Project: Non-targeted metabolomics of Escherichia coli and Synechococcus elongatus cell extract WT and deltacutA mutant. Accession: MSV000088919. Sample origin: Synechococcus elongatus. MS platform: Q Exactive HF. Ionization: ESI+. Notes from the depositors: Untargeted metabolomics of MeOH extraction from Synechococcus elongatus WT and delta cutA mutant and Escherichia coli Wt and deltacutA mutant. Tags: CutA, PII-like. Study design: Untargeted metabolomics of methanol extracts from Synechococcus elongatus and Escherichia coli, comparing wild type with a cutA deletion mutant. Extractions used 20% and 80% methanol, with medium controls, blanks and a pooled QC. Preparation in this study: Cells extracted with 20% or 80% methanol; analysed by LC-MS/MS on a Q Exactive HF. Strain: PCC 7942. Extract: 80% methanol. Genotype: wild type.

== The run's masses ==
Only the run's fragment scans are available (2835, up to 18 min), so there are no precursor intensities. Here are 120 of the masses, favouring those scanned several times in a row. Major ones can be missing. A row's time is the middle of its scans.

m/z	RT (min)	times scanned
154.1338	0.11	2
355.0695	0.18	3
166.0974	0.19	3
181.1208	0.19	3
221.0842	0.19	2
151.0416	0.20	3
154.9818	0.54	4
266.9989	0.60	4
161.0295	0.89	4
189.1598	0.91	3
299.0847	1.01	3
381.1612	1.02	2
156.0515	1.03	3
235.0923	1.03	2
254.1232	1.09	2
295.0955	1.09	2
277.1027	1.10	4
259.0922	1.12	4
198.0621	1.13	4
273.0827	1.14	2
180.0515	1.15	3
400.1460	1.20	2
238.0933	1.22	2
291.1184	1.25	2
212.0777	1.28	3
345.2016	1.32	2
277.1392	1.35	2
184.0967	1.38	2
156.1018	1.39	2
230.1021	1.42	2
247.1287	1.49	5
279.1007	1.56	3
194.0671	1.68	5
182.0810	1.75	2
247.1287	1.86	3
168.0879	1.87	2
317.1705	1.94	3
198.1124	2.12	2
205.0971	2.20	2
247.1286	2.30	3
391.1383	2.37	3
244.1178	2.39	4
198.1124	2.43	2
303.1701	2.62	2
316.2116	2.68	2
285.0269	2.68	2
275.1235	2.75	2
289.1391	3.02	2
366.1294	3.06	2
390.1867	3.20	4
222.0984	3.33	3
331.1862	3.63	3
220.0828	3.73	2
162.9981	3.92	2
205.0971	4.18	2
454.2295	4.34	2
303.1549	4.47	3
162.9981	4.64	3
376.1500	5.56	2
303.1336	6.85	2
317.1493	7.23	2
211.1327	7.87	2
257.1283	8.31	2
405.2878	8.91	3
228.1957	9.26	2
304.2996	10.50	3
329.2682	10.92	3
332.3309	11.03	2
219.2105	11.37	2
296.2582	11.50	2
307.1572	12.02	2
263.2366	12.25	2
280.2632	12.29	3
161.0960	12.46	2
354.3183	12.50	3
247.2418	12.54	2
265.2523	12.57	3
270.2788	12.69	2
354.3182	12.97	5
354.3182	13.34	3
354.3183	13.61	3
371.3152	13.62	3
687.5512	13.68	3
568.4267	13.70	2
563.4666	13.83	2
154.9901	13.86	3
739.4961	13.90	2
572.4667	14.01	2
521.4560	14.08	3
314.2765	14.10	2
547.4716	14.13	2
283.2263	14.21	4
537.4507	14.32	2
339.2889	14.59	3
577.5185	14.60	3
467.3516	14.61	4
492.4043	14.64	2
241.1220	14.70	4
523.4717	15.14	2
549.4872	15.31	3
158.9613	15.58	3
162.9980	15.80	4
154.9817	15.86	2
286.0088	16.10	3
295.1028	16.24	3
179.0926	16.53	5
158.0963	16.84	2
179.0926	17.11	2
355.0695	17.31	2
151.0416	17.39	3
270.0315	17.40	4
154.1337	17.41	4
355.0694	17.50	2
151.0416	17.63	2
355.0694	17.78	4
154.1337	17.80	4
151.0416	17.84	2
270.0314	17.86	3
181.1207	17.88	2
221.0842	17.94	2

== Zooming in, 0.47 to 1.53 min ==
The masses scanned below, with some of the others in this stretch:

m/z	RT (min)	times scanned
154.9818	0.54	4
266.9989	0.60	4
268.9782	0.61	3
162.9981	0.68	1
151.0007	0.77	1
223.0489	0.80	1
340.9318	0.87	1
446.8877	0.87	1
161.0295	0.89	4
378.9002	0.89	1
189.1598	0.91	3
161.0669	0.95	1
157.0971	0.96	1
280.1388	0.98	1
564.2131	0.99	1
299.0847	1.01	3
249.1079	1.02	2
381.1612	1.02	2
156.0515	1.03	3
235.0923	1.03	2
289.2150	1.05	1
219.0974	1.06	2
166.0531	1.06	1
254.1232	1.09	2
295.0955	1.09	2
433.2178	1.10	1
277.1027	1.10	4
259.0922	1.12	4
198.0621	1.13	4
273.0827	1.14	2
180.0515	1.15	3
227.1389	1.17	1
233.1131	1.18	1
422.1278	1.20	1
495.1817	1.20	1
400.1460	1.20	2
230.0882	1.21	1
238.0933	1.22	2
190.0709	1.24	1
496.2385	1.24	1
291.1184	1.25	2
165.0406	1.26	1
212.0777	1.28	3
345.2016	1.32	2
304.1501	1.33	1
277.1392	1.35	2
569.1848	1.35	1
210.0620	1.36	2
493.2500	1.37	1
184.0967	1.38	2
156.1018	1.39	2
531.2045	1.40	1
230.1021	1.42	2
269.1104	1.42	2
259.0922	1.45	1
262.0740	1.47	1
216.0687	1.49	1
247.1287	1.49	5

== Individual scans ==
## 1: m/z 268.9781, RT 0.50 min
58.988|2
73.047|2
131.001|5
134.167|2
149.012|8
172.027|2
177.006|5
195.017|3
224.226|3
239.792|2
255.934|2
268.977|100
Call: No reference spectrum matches. Tentative formulas, best first: C10H6ClN2O3S+ 0.53. Top candidate: [M+H]+ of C10H5ClN2O3S.

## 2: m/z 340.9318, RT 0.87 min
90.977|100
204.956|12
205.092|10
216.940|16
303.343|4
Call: Reads as inorganic or metal-containing ion. Estimated probability 0.80.

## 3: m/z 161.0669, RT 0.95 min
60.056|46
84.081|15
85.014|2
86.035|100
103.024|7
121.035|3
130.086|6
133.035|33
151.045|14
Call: Best ion formula, uncertain: C4H9N4O3+. Estimated probability 0.56.

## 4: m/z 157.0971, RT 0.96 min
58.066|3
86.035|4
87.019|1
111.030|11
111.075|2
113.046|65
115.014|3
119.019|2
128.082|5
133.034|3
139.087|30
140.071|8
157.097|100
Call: Best ion formula, uncertain: C7H13N2O2+.

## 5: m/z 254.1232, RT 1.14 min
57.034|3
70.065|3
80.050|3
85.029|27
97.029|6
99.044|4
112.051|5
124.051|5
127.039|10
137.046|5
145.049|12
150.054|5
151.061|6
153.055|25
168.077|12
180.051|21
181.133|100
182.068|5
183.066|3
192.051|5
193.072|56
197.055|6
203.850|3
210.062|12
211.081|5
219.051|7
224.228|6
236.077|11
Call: Composition C9H20NO7+; not identified further. A better scan would help confirm this. Estimated probability 0.97.

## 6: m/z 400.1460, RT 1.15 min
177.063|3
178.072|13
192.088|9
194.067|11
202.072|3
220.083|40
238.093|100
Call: Ion C15H22N5O8+, likely [M+H]+ of C15H21N5O8; structure open. Estimated probability 0.99.
Candidates for C15H21N5O8 [M+H]+, with the chance of each: biopterin-a-glucoside, CC(OC1OC(CO)C(O)C(O)C1O)C(O)c1cnc2nc(N)[nH]c(=O)c2n1 (13%) | not listed (87%)

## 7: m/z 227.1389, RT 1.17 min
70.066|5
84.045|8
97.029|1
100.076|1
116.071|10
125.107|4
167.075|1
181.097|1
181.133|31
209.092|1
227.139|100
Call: Ion C11H19N2O3+, likely [M+H]+ of C11H18N2O3; structure open. Estimated probability 0.94.
Candidates for C11H18N2O3 [M+H]+, with the chance of each: 1-(piperidine-2-carbonyl)pyrrolidine-2-carboxylic acid, O=C(O)C1CCCN1C(=O)C1CCCCN1 (14%) | not listed (86%)

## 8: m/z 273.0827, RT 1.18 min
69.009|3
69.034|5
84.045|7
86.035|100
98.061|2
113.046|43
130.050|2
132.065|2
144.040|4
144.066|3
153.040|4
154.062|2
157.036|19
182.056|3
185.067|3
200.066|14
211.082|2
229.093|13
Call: Ion C9H13N4O6+, likely [M+H]+ of C9H12N4O6; structure open. Estimated probability 0.99.

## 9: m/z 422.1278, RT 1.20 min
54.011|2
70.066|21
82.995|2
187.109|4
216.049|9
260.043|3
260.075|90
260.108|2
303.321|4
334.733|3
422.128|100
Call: Appears at about the same time as scan 6, and the two masses fit one molecule, C15H21N5O8, as [M+H]+ there and [M+Na]+ here. The ion is then C15H21N5NaO8+.

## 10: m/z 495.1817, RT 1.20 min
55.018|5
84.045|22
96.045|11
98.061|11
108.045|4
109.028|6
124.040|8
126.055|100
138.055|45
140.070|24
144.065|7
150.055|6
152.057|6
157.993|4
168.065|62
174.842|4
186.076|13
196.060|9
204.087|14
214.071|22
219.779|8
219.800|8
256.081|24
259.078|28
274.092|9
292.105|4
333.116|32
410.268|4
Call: Fragment formulas: 168.065 C8H10NO3+, 138.055 C7H8NO2+, 126.055 C6H8NO2+. Composition C19H31N2O13+; not identified further. Estimated probability 0.99.

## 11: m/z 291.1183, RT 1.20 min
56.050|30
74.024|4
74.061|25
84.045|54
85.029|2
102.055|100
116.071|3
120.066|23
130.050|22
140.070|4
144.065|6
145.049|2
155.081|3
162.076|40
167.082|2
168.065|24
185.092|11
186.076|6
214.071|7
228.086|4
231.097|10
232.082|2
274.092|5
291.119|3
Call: Ion C11H19N2O7+, likely [M+H]+ of C11H18N2O7; structure open. Estimated probability 1.00.
Candidates for C11H18N2O7 [M+H]+, with the chance of each: CC(=O)OCCC(NC(=O)CCC(N)C(=O)O)C(=O)O (in silico) (12%) | not listed (88%)

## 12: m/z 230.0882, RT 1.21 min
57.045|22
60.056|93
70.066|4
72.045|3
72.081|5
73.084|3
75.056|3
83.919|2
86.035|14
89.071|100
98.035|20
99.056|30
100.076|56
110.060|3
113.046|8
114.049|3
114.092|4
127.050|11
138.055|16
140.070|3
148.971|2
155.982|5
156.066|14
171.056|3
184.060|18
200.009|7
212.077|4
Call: Best ion formula, uncertain: C7H12N5O4+. Another ion of the same compound would help confirm this. Estimated probability 0.89.

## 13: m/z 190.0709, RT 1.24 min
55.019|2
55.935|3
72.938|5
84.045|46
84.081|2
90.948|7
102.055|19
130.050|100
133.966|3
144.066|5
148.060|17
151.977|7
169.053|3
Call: Neutral losses: C2H4O2 (acetic acid) to 130.050. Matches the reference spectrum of N-acetyl-dl-glutamic acid. Formula C7H11NO5, ion [M+H]+, structure CC(O)=NC(CCC(=O)O)C(=O)O.

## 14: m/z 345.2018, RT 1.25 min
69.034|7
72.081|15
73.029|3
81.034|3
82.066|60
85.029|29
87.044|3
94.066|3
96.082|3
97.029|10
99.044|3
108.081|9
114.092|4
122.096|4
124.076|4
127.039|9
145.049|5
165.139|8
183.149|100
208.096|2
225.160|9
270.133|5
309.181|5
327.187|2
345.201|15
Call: Peaks explained: 183.149 C10H19N2O+, 85.029 C4H5O2+, 82.066 C5H8N+, 72.081 C4H10N+. Ion C16H29N2O6+, likely [M+H]+ of C16H28N2O6; structure open. Estimated probability 0.77.

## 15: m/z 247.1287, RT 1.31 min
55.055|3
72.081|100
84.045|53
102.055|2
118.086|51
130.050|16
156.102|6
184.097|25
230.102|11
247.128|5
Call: Composition C10H19N2O5+; not identified further. Estimated probability 1.00. Class: Carboxylic acids and derivatives.

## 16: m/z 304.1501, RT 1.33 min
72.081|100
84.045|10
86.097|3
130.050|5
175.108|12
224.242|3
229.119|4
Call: Ion C12H22N3O6+, likely [M+H]+ of C12H21N3O6; structure open. Estimated probability 0.99.
Candidates for C12H21N3O6 [M+H]+, with the chance of each: gamma-Glu-Val-Gly, CC(C)C(NC(=O)CCC(N)C(=O)O)C(=O)NCC(=O)O (19%) | not listed (81%)

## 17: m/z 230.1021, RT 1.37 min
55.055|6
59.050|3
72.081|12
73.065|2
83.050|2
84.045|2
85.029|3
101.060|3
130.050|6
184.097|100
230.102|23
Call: Peaks explained: 184.097 C9H14NO3+, 72.081 C4H10N+. Composition C10H16NO5+; not identified further. Estimated probability 1.00.

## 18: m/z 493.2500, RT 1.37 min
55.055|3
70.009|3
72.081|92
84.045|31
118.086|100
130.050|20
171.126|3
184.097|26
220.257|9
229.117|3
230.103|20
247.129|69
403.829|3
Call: Composition C20H37N4O10+; not identified further. Estimated probability 0.98.

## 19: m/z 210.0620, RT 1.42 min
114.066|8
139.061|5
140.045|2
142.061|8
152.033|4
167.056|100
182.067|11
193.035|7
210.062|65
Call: Ion C7H8N5O3+, likely [M+H]+ of C7H7N5O3; structure open. Estimated probability 0.98.

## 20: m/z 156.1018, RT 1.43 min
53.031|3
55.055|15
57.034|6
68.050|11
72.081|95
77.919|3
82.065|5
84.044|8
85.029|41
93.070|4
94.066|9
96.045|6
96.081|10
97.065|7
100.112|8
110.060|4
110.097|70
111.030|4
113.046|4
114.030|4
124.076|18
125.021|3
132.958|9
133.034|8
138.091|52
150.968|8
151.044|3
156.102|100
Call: Fragment formulas: 138.091 C8H12NO+, 110.097 C7H12N+, 85.029 C4H5O2+, 72.081 C4H10N+. Composition C8H14NO2+; not identified further. Estimated probability 0.99.

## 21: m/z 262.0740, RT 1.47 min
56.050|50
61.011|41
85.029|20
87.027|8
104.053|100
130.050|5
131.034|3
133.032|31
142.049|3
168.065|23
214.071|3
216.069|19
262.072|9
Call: Peaks explained: 133.032 C5H9O2S+, 104.053 C4H10NS+, 61.011 C2H5S+, 56.050 C3H6N+. Composition C10H16NO5S+; not identified further. Estimated probability 0.99. Class: Carboxylic acids and derivatives.
Candidates for C10H15NO5S [M+H]+, with the chance of each: CSCCC(NC(=O)C1CCC(=O)O1)C(=O)O (in silico) (5%) | CSCCC(NC(=O)C1=COCCO1)C(=O)O (5%) | CSCCC(NC(=O)CCC(=O)C=O)C(=O)O (in silico) (4%) | not listed (86%)

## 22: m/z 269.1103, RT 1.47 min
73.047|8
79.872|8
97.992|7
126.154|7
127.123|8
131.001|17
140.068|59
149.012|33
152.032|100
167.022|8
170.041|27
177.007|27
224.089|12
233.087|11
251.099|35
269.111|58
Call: Ion C10H18N2NaO5+, likely [M+Na]+ of C10H18N2O5; structure open. Estimated probability 0.95.
Candidates for C10H18N2O5 [M+Na]+, with the chance of each: gamma-glutamylvaline, CC(C)C(NC(=O)CCC(N)C(=O)O)C(=O)O (14%) | not listed (86%)

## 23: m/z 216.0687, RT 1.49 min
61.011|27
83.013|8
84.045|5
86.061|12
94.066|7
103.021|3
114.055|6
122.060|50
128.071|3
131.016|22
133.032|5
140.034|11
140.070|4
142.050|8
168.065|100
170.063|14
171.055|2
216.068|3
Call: Assigned product ions: 168.065 C8H10NO3+, 122.060 C7H8NO+. Composition C9H14NO3S+; not identified further. Estimated probability 1.00.

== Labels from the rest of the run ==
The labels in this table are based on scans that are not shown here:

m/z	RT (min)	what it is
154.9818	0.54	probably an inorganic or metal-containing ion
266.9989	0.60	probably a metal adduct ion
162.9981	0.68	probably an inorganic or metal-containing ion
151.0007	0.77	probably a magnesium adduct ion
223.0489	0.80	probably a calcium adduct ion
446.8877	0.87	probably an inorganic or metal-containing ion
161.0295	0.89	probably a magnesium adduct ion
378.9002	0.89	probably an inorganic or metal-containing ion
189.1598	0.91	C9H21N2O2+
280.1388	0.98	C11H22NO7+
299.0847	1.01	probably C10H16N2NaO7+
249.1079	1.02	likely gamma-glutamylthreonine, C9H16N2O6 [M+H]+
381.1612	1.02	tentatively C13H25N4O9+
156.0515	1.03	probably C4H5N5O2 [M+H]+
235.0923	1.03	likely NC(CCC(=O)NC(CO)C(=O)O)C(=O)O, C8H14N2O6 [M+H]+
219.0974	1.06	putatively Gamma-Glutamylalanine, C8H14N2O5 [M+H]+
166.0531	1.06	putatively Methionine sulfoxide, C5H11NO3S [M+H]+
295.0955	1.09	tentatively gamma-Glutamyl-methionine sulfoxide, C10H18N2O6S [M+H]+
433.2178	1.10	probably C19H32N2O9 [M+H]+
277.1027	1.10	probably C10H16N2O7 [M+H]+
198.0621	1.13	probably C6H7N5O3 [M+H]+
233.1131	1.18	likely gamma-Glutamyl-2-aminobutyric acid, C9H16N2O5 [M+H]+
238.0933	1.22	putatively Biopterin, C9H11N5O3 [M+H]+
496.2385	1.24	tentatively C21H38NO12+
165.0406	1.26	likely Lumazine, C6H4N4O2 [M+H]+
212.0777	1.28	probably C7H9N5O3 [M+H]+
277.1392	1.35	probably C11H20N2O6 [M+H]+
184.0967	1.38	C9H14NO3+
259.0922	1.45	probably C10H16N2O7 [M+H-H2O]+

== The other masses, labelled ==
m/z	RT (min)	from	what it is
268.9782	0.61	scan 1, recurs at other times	unknown (perhaps background, or a peak's tail)
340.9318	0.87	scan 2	probably an inorganic or metal-containing ion
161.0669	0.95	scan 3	tentatively C4H9N4O3+
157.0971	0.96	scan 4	tentatively C7H13N2O2+
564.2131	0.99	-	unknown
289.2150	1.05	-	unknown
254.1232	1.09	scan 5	probably C9H20NO7+
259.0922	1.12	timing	probably [M+H-H2O]+ of the molecule that gives 277.1027 (C10H16N2O7)
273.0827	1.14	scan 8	probably C9H12N4O6 [M+H]+
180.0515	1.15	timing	probably [M+H-H2O]+ of the molecule that gives 198.0621 (C6H7N5O3)
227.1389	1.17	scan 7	probably C11H18N2O3 [M+H]+
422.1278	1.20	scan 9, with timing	probably [M+Na]+ of the molecule that gives 400.1460 (C15H21N5O8)
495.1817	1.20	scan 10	C19H31N2O13+
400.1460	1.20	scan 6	probably C15H21N5O8 [M+H]+
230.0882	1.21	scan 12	tentatively C7H12N5O4+
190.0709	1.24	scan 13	putatively N-acetyl-dl-glutamic acid, C7H11NO5 [M+H]+
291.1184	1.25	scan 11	probably C11H18N2O7 [M+H]+
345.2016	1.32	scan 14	probably C16H28N2O6 [M+H]+
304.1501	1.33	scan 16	probably C12H21N3O6 [M+H]+
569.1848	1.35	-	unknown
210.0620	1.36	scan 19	probably C7H7N5O3 [M+H]+
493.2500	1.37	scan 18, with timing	probably [2M+H]+ of the molecule that gives 269.1104 (C10H18N2O5)
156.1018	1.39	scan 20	C8H14NO2+
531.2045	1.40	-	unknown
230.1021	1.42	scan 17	C10H16NO5+
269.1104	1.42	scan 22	probably C10H18N2O5 [M+Na]+
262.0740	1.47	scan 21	C10H16NO5S+
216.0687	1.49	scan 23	C9H14NO3S+
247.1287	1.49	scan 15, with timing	probably [M+H]+ of the molecule that gives 269.1104 (C10H18N2O5)

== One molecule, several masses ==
- At 1.10 min, 2 masses probably come from one molecule, C10H16N2O7: 277.1027 [M+H]+ and 259.0922 [M+H-H2O]+.
- At 1.13 min, 2 masses probably come from one molecule, C6H7N5O3: 198.0621 [M+H]+ and 180.0515 [M+H-H2O]+.
- At 1.20 min, 2 masses probably come from one molecule, C15H21N5O8: 400.1460 [M+H]+ and 422.1278 [M+Na]+.
- At 1.42 min, 3 masses probably come from one molecule, C10H18N2O5: 269.1104 [M+Na]+, 247.1287 [M+H]+ and 493.2500 [2M+H]+.